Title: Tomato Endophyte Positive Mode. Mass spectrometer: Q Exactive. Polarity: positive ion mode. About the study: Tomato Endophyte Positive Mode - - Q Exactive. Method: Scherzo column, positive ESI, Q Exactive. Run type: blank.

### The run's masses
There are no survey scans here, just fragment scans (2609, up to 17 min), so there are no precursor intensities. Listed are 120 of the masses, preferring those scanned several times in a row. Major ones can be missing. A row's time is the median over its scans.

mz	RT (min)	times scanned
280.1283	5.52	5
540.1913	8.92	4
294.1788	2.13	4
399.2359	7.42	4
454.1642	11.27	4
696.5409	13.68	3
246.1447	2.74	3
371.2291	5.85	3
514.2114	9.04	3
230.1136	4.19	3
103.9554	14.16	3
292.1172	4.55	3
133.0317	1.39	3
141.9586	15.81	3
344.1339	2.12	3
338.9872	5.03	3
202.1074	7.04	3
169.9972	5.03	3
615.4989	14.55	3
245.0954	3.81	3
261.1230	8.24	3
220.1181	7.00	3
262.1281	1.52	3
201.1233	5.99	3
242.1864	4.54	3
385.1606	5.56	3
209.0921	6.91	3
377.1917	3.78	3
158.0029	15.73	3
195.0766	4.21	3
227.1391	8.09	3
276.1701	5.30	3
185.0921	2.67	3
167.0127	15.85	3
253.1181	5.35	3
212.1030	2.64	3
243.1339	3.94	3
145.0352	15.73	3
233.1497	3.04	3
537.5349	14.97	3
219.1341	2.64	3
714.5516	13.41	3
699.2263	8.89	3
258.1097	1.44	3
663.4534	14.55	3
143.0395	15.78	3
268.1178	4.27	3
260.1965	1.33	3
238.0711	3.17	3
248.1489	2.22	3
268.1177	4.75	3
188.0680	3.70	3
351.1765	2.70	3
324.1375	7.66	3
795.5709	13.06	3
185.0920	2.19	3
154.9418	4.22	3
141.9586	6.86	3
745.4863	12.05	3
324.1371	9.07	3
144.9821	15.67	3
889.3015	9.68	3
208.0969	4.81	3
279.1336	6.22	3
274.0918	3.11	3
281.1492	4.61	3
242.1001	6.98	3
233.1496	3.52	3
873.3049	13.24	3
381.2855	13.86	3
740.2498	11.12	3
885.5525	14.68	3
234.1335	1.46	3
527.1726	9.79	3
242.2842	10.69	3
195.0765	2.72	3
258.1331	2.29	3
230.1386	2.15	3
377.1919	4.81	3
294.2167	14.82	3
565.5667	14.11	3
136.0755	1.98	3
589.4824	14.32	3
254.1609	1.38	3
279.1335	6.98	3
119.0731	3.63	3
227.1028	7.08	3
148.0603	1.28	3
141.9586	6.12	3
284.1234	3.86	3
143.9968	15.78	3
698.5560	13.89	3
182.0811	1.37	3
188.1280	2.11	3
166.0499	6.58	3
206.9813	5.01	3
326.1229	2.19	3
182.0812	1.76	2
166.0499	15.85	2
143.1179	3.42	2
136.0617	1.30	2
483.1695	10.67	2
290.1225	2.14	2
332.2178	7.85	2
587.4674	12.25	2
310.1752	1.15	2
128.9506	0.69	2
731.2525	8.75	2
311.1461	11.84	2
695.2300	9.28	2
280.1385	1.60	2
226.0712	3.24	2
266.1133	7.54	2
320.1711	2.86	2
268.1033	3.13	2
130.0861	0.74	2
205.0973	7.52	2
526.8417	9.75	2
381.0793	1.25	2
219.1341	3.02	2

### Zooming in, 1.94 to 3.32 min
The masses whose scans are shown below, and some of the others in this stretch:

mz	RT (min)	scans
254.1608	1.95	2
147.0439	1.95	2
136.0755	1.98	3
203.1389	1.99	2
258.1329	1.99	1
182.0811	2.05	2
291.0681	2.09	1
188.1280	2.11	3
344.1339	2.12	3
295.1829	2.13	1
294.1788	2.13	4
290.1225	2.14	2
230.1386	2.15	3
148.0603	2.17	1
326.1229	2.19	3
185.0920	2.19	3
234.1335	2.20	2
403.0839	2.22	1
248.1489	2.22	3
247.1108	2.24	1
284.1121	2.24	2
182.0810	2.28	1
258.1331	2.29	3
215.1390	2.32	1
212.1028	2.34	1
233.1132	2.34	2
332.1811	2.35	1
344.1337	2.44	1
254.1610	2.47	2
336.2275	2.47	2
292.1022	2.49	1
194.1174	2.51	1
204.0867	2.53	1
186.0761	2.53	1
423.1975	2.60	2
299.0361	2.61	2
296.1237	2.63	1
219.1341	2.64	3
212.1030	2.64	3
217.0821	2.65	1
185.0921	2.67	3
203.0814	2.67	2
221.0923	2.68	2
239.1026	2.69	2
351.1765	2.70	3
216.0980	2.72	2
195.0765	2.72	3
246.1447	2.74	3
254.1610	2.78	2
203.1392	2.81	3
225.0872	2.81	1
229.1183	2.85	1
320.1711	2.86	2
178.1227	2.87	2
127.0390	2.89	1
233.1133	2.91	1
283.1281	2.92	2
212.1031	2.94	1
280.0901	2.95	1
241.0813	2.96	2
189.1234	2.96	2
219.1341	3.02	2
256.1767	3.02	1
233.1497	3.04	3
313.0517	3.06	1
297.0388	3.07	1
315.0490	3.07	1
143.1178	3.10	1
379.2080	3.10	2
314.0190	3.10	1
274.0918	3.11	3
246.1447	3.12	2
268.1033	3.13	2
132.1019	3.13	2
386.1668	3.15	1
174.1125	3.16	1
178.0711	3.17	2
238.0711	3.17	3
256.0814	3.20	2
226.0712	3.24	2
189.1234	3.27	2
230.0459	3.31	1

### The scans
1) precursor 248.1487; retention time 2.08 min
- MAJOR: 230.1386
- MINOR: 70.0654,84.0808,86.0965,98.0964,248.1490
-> Likely formula C11H21NO5 ([M+H]+, ion C11H22NO5+). Estimated probability 0.95.
Peaks:
  248.1490 = C11H22NO5+ (precursor)
  230.1386 = C11H20NO4+
  98.0964 = C6H12N+
  86.0965 = C5H12N+
  84.0808 = C5H10N+
  70.0654 = C4H8N+
Structure candidates for C11H21NO5 [M+H]+, most likely first:
  OCC1OC(O)(CN2CCCCC2)C(O)C1O (12%)
  2-(hydroxymethyl)-6-piperidin-1-yloxane-3,4,5-triol, OCC1OC(N2CCCCC2)C(O)C(O)C1O (5%)
  other (83%)

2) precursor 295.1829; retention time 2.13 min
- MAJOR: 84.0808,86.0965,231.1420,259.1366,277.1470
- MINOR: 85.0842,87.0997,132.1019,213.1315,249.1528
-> Fragments with one fitting formula: 86.0965 C5H12N+, 84.0808 C5H10N+. Often a marker: 86.0965 (leucine or isoleucine immonium), 84.0808 (lysine or pipecolate immonium); isomers are possible.

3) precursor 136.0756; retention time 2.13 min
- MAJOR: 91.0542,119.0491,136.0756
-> Composition C8H10NO+; not identified further. Possibly formed in the source. Estimated probability 1.00.
Peaks:
  136.0756 = C8H10NO+ (precursor)
  119.0491 = C8H7O+
  91.0542 = C7H7+

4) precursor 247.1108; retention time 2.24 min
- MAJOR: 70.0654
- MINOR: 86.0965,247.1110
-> [M+H]+ of C10H18N2O3S; probably Methionylproline, CSCCC(N)C(=O)N1CCCC1C(=O)O or a near isomer. Estimated probability 0.71. Class: Carboxylic acids and derivatives.
Peaks:
  247.1110 = C10H19N2O3S+ (precursor)
  86.0965 = C5H12N+
  70.0654 = C4H8N+

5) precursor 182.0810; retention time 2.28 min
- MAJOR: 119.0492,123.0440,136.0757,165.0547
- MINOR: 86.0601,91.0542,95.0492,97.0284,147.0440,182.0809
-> [M+H]+, C9H11NO3, NC(Cc1ccc(O)cc1)C(=O)O, Tyrosine [level 2]. Class: Carboxylic acids and derivatives.
Peaks:
  182.0809 = C9H12NO3+ (precursor)
  165.0547 = C9H9O3+
  147.0440 = C9H7O2+
  136.0757 = C8H10NO+
  123.0440 = C7H7O2+
  119.0492 = C8H7O+
  95.0492 = C6H7O+
  91.0542 = C7H7+

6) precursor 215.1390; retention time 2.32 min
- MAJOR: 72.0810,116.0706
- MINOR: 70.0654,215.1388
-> Level 2: Valylproline | C10H18N2O3 | [M+H]+ | C(=O)(O)C1CCCN1C(=O)C(N)C(C)C Stereochemistry is not determined.
Peaks:
  215.1388 = C10H19N2O3+ (precursor)
  116.0706 = C5H10NO2+ (*N1CCCC1C(=O)O)
  72.0810 = C4H10N+ valine immonium
  70.0654 = C4H8N+ pyrrolinium (proline/pyrrolidine immonium)

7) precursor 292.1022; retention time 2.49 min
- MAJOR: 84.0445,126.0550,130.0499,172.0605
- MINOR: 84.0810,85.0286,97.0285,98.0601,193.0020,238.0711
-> Composition C11H18NO8+; not identified further. Estimated probability 0.96.
Peaks:
  238.0711 = C11H12NO5+
  172.0605 = C7H10NO4+
  130.0499 = C5H8NO3+
  126.0550 = C6H8NO2+
  98.0601 = C5H8NO+
  97.0285 = C5H5O2+
  85.0286 = C4H5O2+
  84.0810 = C5H10N+
  84.0445 = C4H6NO+

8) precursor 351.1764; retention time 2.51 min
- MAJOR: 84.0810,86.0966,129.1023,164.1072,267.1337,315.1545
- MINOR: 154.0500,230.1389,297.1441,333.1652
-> Likely formula C14H26N2O8 ([M+H]+, ion C14H27N2O8+). Estimated probability 0.98. Class: Carboxylic acids and derivatives.
Peaks:
  333.1652 = C14H25N2O7+
  315.1545 = C14H23N2O6+
  297.1441 = C14H21N2O5+
  267.1337 = C13H19N2O4+
  230.1389 = C11H20NO4+
  164.1072 = C10H14NO+
  154.0500 = C7H8NO3+
  129.1023 = C6H13N2O+
  86.0966 = C5H12N+
  84.0810 = C5H10N+
Structure candidates for C14H26N2O8 [M+H]+, most likely first:
  CC(C)CC(NCC(=O)C(O)C(O)C(O)CO)C(=O)NCC(=O)O (in silico) (10%)
  CC(C)CC(NC(C=O)C(O)C(O)C(O)CO)C(=O)NCC(=O)O (in silico) (3%)
  other (87%)

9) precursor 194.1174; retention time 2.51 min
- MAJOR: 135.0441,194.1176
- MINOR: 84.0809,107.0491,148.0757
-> Composition C11H16NO2+; not identified further. Estimated probability 1.00.
Peaks:
  194.1176 = C11H16NO2+ (precursor)
  148.0757 = C9H10NO+
  135.0441 = C8H7O2+
  107.0491 = C7H7O+
  84.0809 = C5H10N+

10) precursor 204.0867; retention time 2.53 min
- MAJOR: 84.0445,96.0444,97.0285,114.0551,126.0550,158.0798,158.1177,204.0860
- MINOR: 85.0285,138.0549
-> Composition C8H14NO5+; not identified further. Estimated probability 1.00.
Peaks:
  204.0860 = C8H14NO5+ (precursor)
  138.0549 = C7H8NO2+
  126.0550 = C6H8NO2+
  114.0551 = C5H8NO2+
  97.0285 = C5H5O2+
  96.0444 = C5H6NO+
  85.0285 = C4H5O2+
  84.0445 = C4H6NO+
Structure candidates, most likely first:
  CC1=NC2C(O1)OC(CO)C(O)C2O as [M+H]+ (20%)
  N-acetylglucosamine, CC(=O)NC1C(O)OC(CO)C(O)C1O as [M+H-H2O]+ (5%)
  other (75%)

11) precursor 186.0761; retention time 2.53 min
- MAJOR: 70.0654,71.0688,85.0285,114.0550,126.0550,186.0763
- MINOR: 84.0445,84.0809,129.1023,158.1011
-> Composition C8H12NO4+; not identified further. Estimated probability 1.00.
Peaks:
  186.0763 = C8H12NO4+ (precursor)
  126.0550 = C6H8NO2+
  114.0550 = C5H8NO2+
  85.0285 = C4H5O2+
  84.0809 = C5H10N+
  84.0445 = C4H6NO+
  70.0654 = C4H8N+

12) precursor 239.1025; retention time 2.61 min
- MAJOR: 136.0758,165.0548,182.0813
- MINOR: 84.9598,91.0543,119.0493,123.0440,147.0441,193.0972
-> [M+H]+, C11H14N2O4, NCC(=O)NC(Cc1ccc(O)cc1)C(=O)O, Gly-Tyr [level 2].
Peaks:
  193.0972 = C10H13N2O2+
  182.0813 = C9H12NO3+ (*NC(Cc1ccc(O)cc1)C(=O)O)
  165.0548 = C9H9O3+ (*C(Cc1ccc(O)cc1)C(=O)O)
  147.0441 = C9H7O2+
  136.0758 = C8H10NO+ tyrosine immonium
  123.0440 = C7H7O2+
  119.0493 = C8H7O+
  91.0543 = C7H7+ benzyl/tropylium

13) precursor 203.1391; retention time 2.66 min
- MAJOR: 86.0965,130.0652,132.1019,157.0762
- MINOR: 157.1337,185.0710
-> Composition C9H19N2O3+; not identified further.

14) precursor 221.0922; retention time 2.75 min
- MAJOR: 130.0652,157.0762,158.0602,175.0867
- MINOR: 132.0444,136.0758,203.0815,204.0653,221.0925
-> Likely formula C11H12N2O3 ([M+H]+, ion C11H13N2O3+). Estimated probability 0.96. Class: Indoles and derivatives.
Peaks:
  221.0925 = C11H13N2O3+ (precursor)
  204.0653 = C11H10NO3+
  203.0815 = C11H11N2O2+
  175.0867 = C10H11N2O+
  158.0602 = C10H8NO+
  157.0762 = C10H9N2+
  136.0758 = C8H10NO+
  132.0444 = C8H6NO+
  130.0652 = C9H8N+
Structure candidates for C11H12N2O3 [M+H]+, most likely first:
  Oxindolylalanine, NC(CC1C(=O)Nc2ccccc21)C(=O)O (38%)
  O=C(O)C1CC2c3ccccc3NOC2N1 (4%)
  2-(3-amino-2-oxo-3,4-dihydro-1H-quinolin-4-yl)acetic acid, NC1C(=O)Nc2ccccc2C1CC(=O)O (4%)
  O=C(O)C1CC2(O)c3ccccc3NC2N1 (3%)
  other (51%)

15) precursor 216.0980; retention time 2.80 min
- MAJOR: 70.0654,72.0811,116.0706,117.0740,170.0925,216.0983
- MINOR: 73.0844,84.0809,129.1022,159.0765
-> Likely formula C8H13N3O4 ([M+H]+, ion C8H14N3O4+). Estimated probability 0.73.
Peaks:
  216.0983 = C8H14N3O4+ (precursor)
  170.0925 = C7H12N3O2+
  159.0765 = C6H11N2O3+
  129.1022 = C6H13N2O+
  116.0706 = C5H10NO2+
  84.0809 = C5H10N+
  72.0811 = C4H10N+
  70.0654 = C4H8N+

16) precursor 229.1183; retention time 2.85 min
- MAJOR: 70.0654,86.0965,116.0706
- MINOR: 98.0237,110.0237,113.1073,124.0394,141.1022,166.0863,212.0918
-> Composition C10H17N2O4+; not identified further. Estimated probability 0.99.
Peaks:
  212.0918 = C10H14NO4+
  166.0863 = C9H12NO2+
  141.1022 = C7H13N2O+
  124.0394 = C6H6NO2+
  116.0706 = C5H10NO2+
  113.1073 = C6H13N2+
  110.0237 = C5H4NO2+
  98.0237 = C4H4NO2+
  86.0965 = C5H12N+
  70.0654 = C4H8N+

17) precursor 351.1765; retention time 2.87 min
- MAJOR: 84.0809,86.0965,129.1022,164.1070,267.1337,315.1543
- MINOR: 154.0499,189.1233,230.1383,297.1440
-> Likely formula C14H26N2O8 ([M+H]+, ion C14H27N2O8+). Estimated probability 0.97. Class: Carboxylic acids and derivatives.
Peaks:
  315.1543 = C14H23N2O6+
  297.1440 = C14H21N2O5+
  267.1337 = C13H19N2O4+
  230.1383 = C11H20NO4+
  189.1233 = C8H17N2O3+
  164.1070 = C10H14NO+
  154.0499 = C7H8NO3+
  129.1022 = C6H13N2O+
  86.0965 = C5H12N+
  84.0809 = C5H10N+
Structure candidates for C14H26N2O8 [M+H]+, most likely first:
  CC(C)CC(NCC(=O)C(O)C(O)C(O)CO)C(=O)NCC(=O)O (in silico) (10%)
  CC(C)CC(NC(C=O)C(O)C(O)C(O)CO)C(=O)NCC(=O)O (in silico) (3%)
  other (87%)

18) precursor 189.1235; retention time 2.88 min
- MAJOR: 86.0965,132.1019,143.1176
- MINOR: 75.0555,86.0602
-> Likely formula C8H16N2O3 ([M+H]+, ion C8H17N2O3+). Estimated probability 0.97. Class: Carboxylic acids and derivatives.
Peaks:
  143.1176 = C7H15N2O+
  132.1019 = C6H14NO2+
  86.0965 = C5H12N+
  86.0602 = C4H8NO+
  75.0555 = C2H7N2O+
Structure candidates for C8H16N2O3 [M+H]+, most likely first:
  Gly-Ile, CCC(C)C(NC(=O)CN)C(=O)O (15%)
  Gly-Leu, CC(C)CC(NC(=O)CN)C(=O)O (12%)
  other (73%)

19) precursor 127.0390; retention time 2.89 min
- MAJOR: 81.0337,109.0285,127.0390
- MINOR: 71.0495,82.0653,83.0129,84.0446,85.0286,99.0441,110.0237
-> Level 3: related to the [M+H]+ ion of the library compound, Cc1cc(O)c(C)o1, with +O -H2 (+13.9793 Da). (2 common, 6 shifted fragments) So [M+H]+ of C6H6O3. The formula is firmer than the structure.
Peaks:
  127.0390 = C6H7O3+ (precursor)
  109.0285 = C6H5O2+
  99.0441 = C5H7O2+
  85.0286 = C4H5O2+
  83.0129 = C4H3O2+
  81.0337 = C5H5O+
  71.0495 = C4H7O+

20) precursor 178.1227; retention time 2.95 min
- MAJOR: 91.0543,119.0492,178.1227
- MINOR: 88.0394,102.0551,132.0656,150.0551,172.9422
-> Composition C11H16NO+; not identified further. Estimated probability 1.00.
Peaks:
  178.1227 = C11H16NO+ (precursor)
  119.0492 = C8H7O+
  91.0543 = C7H7+
Structure candidates for C11H16NO [M]+, most likely first:
  [(E)-2-(4-hydroxyphenyl)ethenyl]-trimethylazanium, C[N+](C)(C)C=Cc1ccc(O)cc1 (12%)
  trimethyl(phenacyl)azanium, C[N+](C)(C)CC(=O)c1ccccc1 (10%)
  trimethyl-(4-methylbenzoyl)azanium, Cc1ccc(C(=O)[N+](C)(C)C)cc1 (6%)
  (2-formylphenyl)methyl-trimethylazanium, C[N+](C)(C)Cc1ccccc1C=O (5%)
  other (67%)

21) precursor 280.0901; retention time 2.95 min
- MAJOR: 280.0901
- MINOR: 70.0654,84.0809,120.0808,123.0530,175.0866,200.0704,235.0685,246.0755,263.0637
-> Tentative composition C10H15N3NaO5+. Estimated probability 0.55. Class: Carboxylic acids and derivatives.
Peaks:
  280.0901 = C10H15N3NaO5+ (precursor)
  263.0637 = C10H12N2NaO5+
  235.0685 = C9H12N2NaO4+
  123.0530 = C4H8N2NaO+
  120.0808 = C8H10N+
  84.0809 = C5H10N+
  70.0654 = C4H8N+

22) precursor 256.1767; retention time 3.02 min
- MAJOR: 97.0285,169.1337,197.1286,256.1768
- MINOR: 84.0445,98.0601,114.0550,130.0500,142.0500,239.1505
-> Likely formula C11H21N5O2 ([M+H]+, ion C11H22N5O2+). Estimated probability 0.99.
Peaks:
  256.1768 = C11H22N5O2+ (precursor)
  239.1505 = C11H19N4O2+
  197.1286 = C10H17N2O2+
  169.1337 = C9H17N2O+
  114.0550 = C5H8NO2+
  98.0601 = C5H8NO+
  97.0285 = C5H5O2+
  84.0445 = C4H6NO+
Structure candidates for C11H21N5O2 [M+H]+, most likely first:
  CC(C)C1NC(=O)C(CCCNC(=N)N)NC1=O (in silico) (15%)
  other (85%)

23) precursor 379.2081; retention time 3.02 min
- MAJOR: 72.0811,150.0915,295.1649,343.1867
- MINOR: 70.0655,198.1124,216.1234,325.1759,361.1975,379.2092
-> Likely formula C16H30N2O8 ([M+H]+, ion C16H31N2O8+). Estimated probability 0.97. Class: Carboxylic acids and derivatives.
Peaks:
  379.2092 = C16H31N2O8+ (precursor)
  361.1975 = C16H29N2O7+
  343.1867 = C16H27N2O6+
  325.1759 = C16H25N2O5+
  295.1649 = C15H23N2O4+
  216.1234 = C10H18NO4+
  198.1124 = C10H16NO3+
  150.0915 = C9H12NO+
  72.0811 = C4H10N+
  70.0655 = C4H8N+
Structure candidates for C16H30N2O8 [M+H]+, most likely first:
  CC(C)C(NC(=O)C(NCC(=O)C(O)C(O)C(O)CO)C(C)C)C(=O)O (in silico) (12%)
  CC(C)C(NC(=O)C(NCC1(O)OC(CO)C(O)C1O)C(C)C)C(=O)O (in silico) (4%)
  other (84%)

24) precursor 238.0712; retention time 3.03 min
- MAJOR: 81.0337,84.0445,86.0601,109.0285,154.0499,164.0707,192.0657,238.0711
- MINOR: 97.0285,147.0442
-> Composition C11H12NO5+; not identified further. Estimated probability 1.00.
Peaks:
  238.0711 = C11H12NO5+ (precursor)
  192.0657 = C10H10NO3+
  164.0707 = C9H10NO2+
  154.0499 = C7H8NO3+
  147.0442 = C9H7O2+
  109.0285 = C6H5O2+
  97.0285 = C5H5O2+
  86.0601 = C4H8NO+
  84.0445 = C4H6NO+
  81.0337 = C5H5O+

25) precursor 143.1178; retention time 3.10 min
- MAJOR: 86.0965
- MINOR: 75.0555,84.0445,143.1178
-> Composition C7H15N2O+; not identified further. Estimated probability 1.00.
Peaks:
  143.1178 = C7H15N2O+ (precursor)
  86.0965 = C5H12N+
  84.0445 = C4H6NO+
  75.0555 = C2H7N2O+

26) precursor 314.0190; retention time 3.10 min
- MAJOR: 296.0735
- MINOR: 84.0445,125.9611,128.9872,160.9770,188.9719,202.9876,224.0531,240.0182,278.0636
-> Neutral losses: C2H2O3 to 240.0182. Fragments with one fitting formula: 84.0445 C4H6NO+.

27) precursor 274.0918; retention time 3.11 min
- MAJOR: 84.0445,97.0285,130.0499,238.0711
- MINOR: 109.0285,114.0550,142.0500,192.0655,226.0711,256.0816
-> Composition C11H16NO7+; not identified further. Estimated probability 0.99.
Peaks:
  256.0816 = C11H14NO6+
  238.0711 = C11H12NO5+
  226.0711 = C10H12NO5+
  192.0655 = C10H10NO3+
  142.0500 = C6H8NO3+
  130.0499 = C5H8NO3+
  114.0550 = C5H8NO2+
  109.0285 = C6H5O2+
  97.0285 = C5H5O2+
  84.0445 = C4H6NO+
Structure candidates for C11H17NO8 [M+H-H2O]+, most likely first:
  N-Fructosyl pyroglutamate, O=C(O)C1CCC(=O)N1CC1(O)OC(CO)C(O)C1O (12%)
  O=C(O)C1CCC(=O)N1CC1(O)OCC(O)C(O)C1O (7%)
  O=C(CN1C(=O)CCC1C(=O)O)C(O)C(O)C(O)CO (4%)
  other (77%)

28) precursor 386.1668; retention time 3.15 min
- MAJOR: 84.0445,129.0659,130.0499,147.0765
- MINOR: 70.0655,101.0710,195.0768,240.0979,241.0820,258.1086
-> [M+H]+ of C15H23N5O7; a weak lead is NC(=O)CCC(NC(=O)C(CCC(N)=O)NC(=O)C1CCC(=O)N1)C(=O)O or something close to it. Estimated probability 0.51.
Peaks:
  258.1086 = C10H16N3O5+
  241.0820 = C10H13N2O5+
  240.0979 = C10H14N3O4+
  195.0768 = C9H11N2O3+
  147.0765 = C5H11N2O3+
  130.0499 = C5H8NO3+
  129.0659 = C5H9N2O2+
  101.0710 = C4H9N2O+
  84.0445 = C4H6NO+
  70.0655 = C4H8N+
Structure candidates, most likely first:
  NC(=O)CCC(NC(=O)C(CCC(N)=O)NC(=O)C1CCC(=O)N1)C(=O)O as [M+H]+ (34%)
  Glu-Gln-Gln, NC(=O)CCC(NC(=O)C(CCC(N)=O)NC(=O)C(N)CCC(=O)O)C(=O)O as [M+H-H2O]+ (3%)
  other (63%)

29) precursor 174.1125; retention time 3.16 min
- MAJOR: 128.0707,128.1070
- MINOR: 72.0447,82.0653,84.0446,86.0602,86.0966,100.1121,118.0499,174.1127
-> Composition C8H16NO3+; not identified further. Estimated probability 1.00. Class: Carboxylic acids and derivatives.
Peaks:
  174.1127 = C8H16NO3+ (precursor)
  128.1070 = C7H14NO+
  128.0707 = C6H10NO2+
  118.0499 = C4H8NO3+
  100.1121 = C6H14N+
  86.0966 = C5H12N+
  86.0602 = C4H8NO+
  84.0446 = C4H6NO+
  82.0653 = C5H8N+
  72.0447 = C3H6NO+
Structure candidates for C8H15NO3 [M+H]+, most likely first:
  CC(C)CC(NCC=O)C(=O)O (in silico) (14%)
  other (86%)

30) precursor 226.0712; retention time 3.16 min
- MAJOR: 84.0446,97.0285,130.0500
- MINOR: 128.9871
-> Composition C10H12NO5+; not identified further. Estimated probability 1.00. Class: Carboxylic acids and derivatives.
Peaks:
  130.0500 = C5H8NO3+
  97.0285 = C5H5O2+
  84.0446 = C4H6NO+

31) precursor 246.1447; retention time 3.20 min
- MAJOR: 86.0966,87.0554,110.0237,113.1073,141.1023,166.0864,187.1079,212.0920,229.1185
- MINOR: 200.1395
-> Likely formula C10H19N3O4 ([M+H]+, ion C10H20N3O4+). Estimated probability 0.99. Class: Carboxylic acids and derivatives.
Peaks:
  229.1185 = C10H17N2O4+
  200.1395 = C9H18N3O2+
  187.1079 = C8H15N2O3+
  166.0864 = C9H12NO2+
  141.1023 = C7H13N2O+
  113.1073 = C6H13N2+
  110.0237 = C5H4NO2+
  87.0554 = C3H7N2O+
  86.0966 = C5H12N+
Structure candidates for C10H19N3O4 [M+H]+, most likely first:
  Asparaginyl-Isoleucine, CCC(C)C(NC(=O)C(N)CC(N)=O)C(=O)O (18%)
  Asn-Leu, CC(C)CC(NC(=O)C(N)CC(N)=O)C(=O)O (4%)
  other (78%)

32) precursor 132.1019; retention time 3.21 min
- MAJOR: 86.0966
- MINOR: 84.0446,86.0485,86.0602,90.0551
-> Likely formula C6H13NO2 ([M+H]+, ion C6H14NO2+). Estimated probability 0.95. Class: Carboxylic acids and derivatives.
Peaks:
  90.0551 = C3H8NO2+
  86.0966 = C5H12N+
  86.0602 = C4H8NO+
  84.0446 = C4H6NO+
Structure candidates for C6H13NO2 [M+H]+, most likely first:
  Leucine, CC(C)CC(N)C(=O)O (24%)
  Isoleucine, CCC(C)C(N)C(=O)O (6%)
  other (70%)

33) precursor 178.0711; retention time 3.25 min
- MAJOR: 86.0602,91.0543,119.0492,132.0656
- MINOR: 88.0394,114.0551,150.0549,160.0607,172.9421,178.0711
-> Likely formula C6H11NO5 ([M+H]+, ion C6H12NO5+). Estimated probability 0.99. Class: Carboxylic acids and derivatives.
Peaks:
  178.0711 = C6H12NO5+ (precursor)
  160.0607 = C6H10NO4+
  132.0656 = C5H10NO3+
  114.0551 = C5H8NO2+
  88.0394 = C3H6NO2+
  86.0602 = C4H8NO+
Structure candidates for C6H11NO5 [M+H]+, most likely first:
  2-(carboxymethylamino)-3-hydroxybutanoic acid, CC(O)C(NCC(=O)O)C(=O)O (50%)
  N-(2-hydroxyethyl)iminodiacetic acid, O=C(O)CN(CCO)CC(=O)O (4%)
  other (46%)

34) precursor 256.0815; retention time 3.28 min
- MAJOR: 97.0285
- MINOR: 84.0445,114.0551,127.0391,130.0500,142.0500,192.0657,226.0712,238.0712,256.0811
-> Composition C11H14NO6+; not identified further. Estimated probability 0.99. Class: Carboxylic acids and derivatives.
Peaks:
  256.0811 = C11H14NO6+ (precursor)
  238.0712 = C11H12NO5+
  226.0712 = C10H12NO5+
  192.0657 = C10H10NO3+
  142.0500 = C6H8NO3+
  130.0500 = C5H8NO3+
  127.0391 = C6H7O3+
  114.0551 = C5H8NO2+
  97.0285 = C5H5O2+
  84.0445 = C4H6NO+

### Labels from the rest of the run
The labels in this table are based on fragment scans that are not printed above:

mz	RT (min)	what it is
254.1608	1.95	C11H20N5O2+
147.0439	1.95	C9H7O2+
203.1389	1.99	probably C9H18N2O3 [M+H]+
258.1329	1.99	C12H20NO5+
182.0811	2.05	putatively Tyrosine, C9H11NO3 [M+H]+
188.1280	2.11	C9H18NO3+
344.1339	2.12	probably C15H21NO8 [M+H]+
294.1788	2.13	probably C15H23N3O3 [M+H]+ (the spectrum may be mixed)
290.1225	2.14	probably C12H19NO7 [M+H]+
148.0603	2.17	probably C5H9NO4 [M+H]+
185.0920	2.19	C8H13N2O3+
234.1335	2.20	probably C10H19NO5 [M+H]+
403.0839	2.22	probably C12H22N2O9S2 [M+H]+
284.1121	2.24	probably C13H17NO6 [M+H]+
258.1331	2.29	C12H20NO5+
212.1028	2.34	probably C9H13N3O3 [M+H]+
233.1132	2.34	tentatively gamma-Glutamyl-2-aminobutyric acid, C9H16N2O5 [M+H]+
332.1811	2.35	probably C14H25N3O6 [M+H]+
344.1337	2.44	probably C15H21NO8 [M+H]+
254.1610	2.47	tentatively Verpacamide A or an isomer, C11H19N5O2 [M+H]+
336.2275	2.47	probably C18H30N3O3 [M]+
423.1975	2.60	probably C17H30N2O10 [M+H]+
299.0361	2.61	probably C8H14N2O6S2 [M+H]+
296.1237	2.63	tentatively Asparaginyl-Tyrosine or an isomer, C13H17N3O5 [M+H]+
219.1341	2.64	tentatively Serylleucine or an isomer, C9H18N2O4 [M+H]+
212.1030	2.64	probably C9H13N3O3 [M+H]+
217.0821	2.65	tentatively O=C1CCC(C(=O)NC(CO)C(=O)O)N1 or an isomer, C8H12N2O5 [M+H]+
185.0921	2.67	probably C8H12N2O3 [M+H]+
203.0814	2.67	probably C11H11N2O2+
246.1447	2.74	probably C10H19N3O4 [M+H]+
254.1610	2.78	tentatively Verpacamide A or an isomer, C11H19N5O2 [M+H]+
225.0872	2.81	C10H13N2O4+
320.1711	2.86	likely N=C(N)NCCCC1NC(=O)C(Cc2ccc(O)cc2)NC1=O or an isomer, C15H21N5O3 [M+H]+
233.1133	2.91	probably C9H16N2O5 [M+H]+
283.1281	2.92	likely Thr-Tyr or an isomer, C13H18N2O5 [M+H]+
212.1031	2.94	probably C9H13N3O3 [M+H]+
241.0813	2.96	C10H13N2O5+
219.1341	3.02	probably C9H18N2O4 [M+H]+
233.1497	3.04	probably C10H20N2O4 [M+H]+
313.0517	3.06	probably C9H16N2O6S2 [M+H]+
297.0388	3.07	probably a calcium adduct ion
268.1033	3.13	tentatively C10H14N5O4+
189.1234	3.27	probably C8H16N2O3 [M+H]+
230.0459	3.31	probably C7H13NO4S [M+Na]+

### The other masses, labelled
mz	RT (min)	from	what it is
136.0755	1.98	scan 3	C8H10NO+
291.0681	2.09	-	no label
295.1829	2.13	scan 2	no label
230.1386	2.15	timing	probably [M+H-H2O]+ of the molecule that gives 248.1489 (C11H21NO5)
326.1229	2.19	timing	probably [M+H-H2O]+ of the molecule that gives 344.1339 (C15H21NO8)
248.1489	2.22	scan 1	probably C11H21NO5 [M+H]+
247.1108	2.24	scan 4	likely Methionylproline or an isomer, C10H18N2O3S [M+H]+
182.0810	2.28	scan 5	putatively Tyrosine, C9H11NO3 [M+H]+
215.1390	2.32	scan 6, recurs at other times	putatively Valylproline, C10H18N2O3 [M+H]+ (perhaps background, or a peak's tail)
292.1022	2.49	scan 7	C11H18NO8+
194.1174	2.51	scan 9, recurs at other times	C11H16NO2+ (perhaps background, or a peak's tail)
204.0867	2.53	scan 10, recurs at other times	C8H14NO5+ (perhaps background, or a peak's tail)
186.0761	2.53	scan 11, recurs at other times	C8H12NO4+ (perhaps background, or a peak's tail)
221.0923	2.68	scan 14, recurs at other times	probably C11H12N2O3 [M+H]+ (perhaps background, or a peak's tail)
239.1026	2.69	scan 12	putatively Gly-Tyr, C11H14N2O4 [M+H]+
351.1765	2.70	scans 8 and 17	probably C14H26N2O8 [M+H]+
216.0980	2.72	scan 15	probably C8H13N3O4 [M+H]+
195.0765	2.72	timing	probably [M+H-NH3]+ of the molecule that gives 212.1030 (C9H13N3O3)
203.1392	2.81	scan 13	probably C9H19N2O3+
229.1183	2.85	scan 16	C10H17N2O4+
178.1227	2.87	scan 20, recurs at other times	C11H16NO+ (perhaps background, or a peak's tail)
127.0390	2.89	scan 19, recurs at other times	probably C6H6O3 [M+H]+ (perhaps background, or a peak's tail)
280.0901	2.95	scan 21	tentatively C10H15N3NaO5+
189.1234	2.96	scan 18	probably C8H16N2O3 [M+H]+
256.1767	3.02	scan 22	probably C11H21N5O2 [M+H]+
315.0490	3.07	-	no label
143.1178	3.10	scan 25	C7H15N2O+
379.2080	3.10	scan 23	probably C16H30N2O8 [M+H]+
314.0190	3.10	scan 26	no label
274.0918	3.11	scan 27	C11H16NO7+
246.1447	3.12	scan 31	probably C10H19N3O4 [M+H]+
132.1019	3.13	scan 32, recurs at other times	probably C6H13NO2 [M+H]+ (perhaps background, or a peak's tail)
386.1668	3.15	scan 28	tentatively NC(=O)CCC(NC(=O)C(CCC(N)=O)NC(=O)C1CCC(=O)N1)C(=O)O or an isomer, C15H23N5O7 [M+H]+
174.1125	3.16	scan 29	C8H16NO3+
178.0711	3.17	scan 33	probably C6H11NO5 [M+H]+
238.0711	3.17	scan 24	C11H12NO5+
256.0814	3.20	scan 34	C11H14NO6+
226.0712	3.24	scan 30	C10H12NO5+

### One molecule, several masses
- At 2.12 min, 2 masses probably come from one molecule, C15H21NO8: 344.1339 [M+H]+ and 326.1229 [M+H-H2O]+.
- At 2.22 min, 2 masses probably come from one molecule, C11H21NO5: 248.1489 [M+H]+ and 230.1386 [M+H-H2O]+.
- At 2.64 min, 2 masses probably come from one molecule, C9H13N3O3: 212.1030 [M+H]+ and 195.0765 [M+H-NH3]+.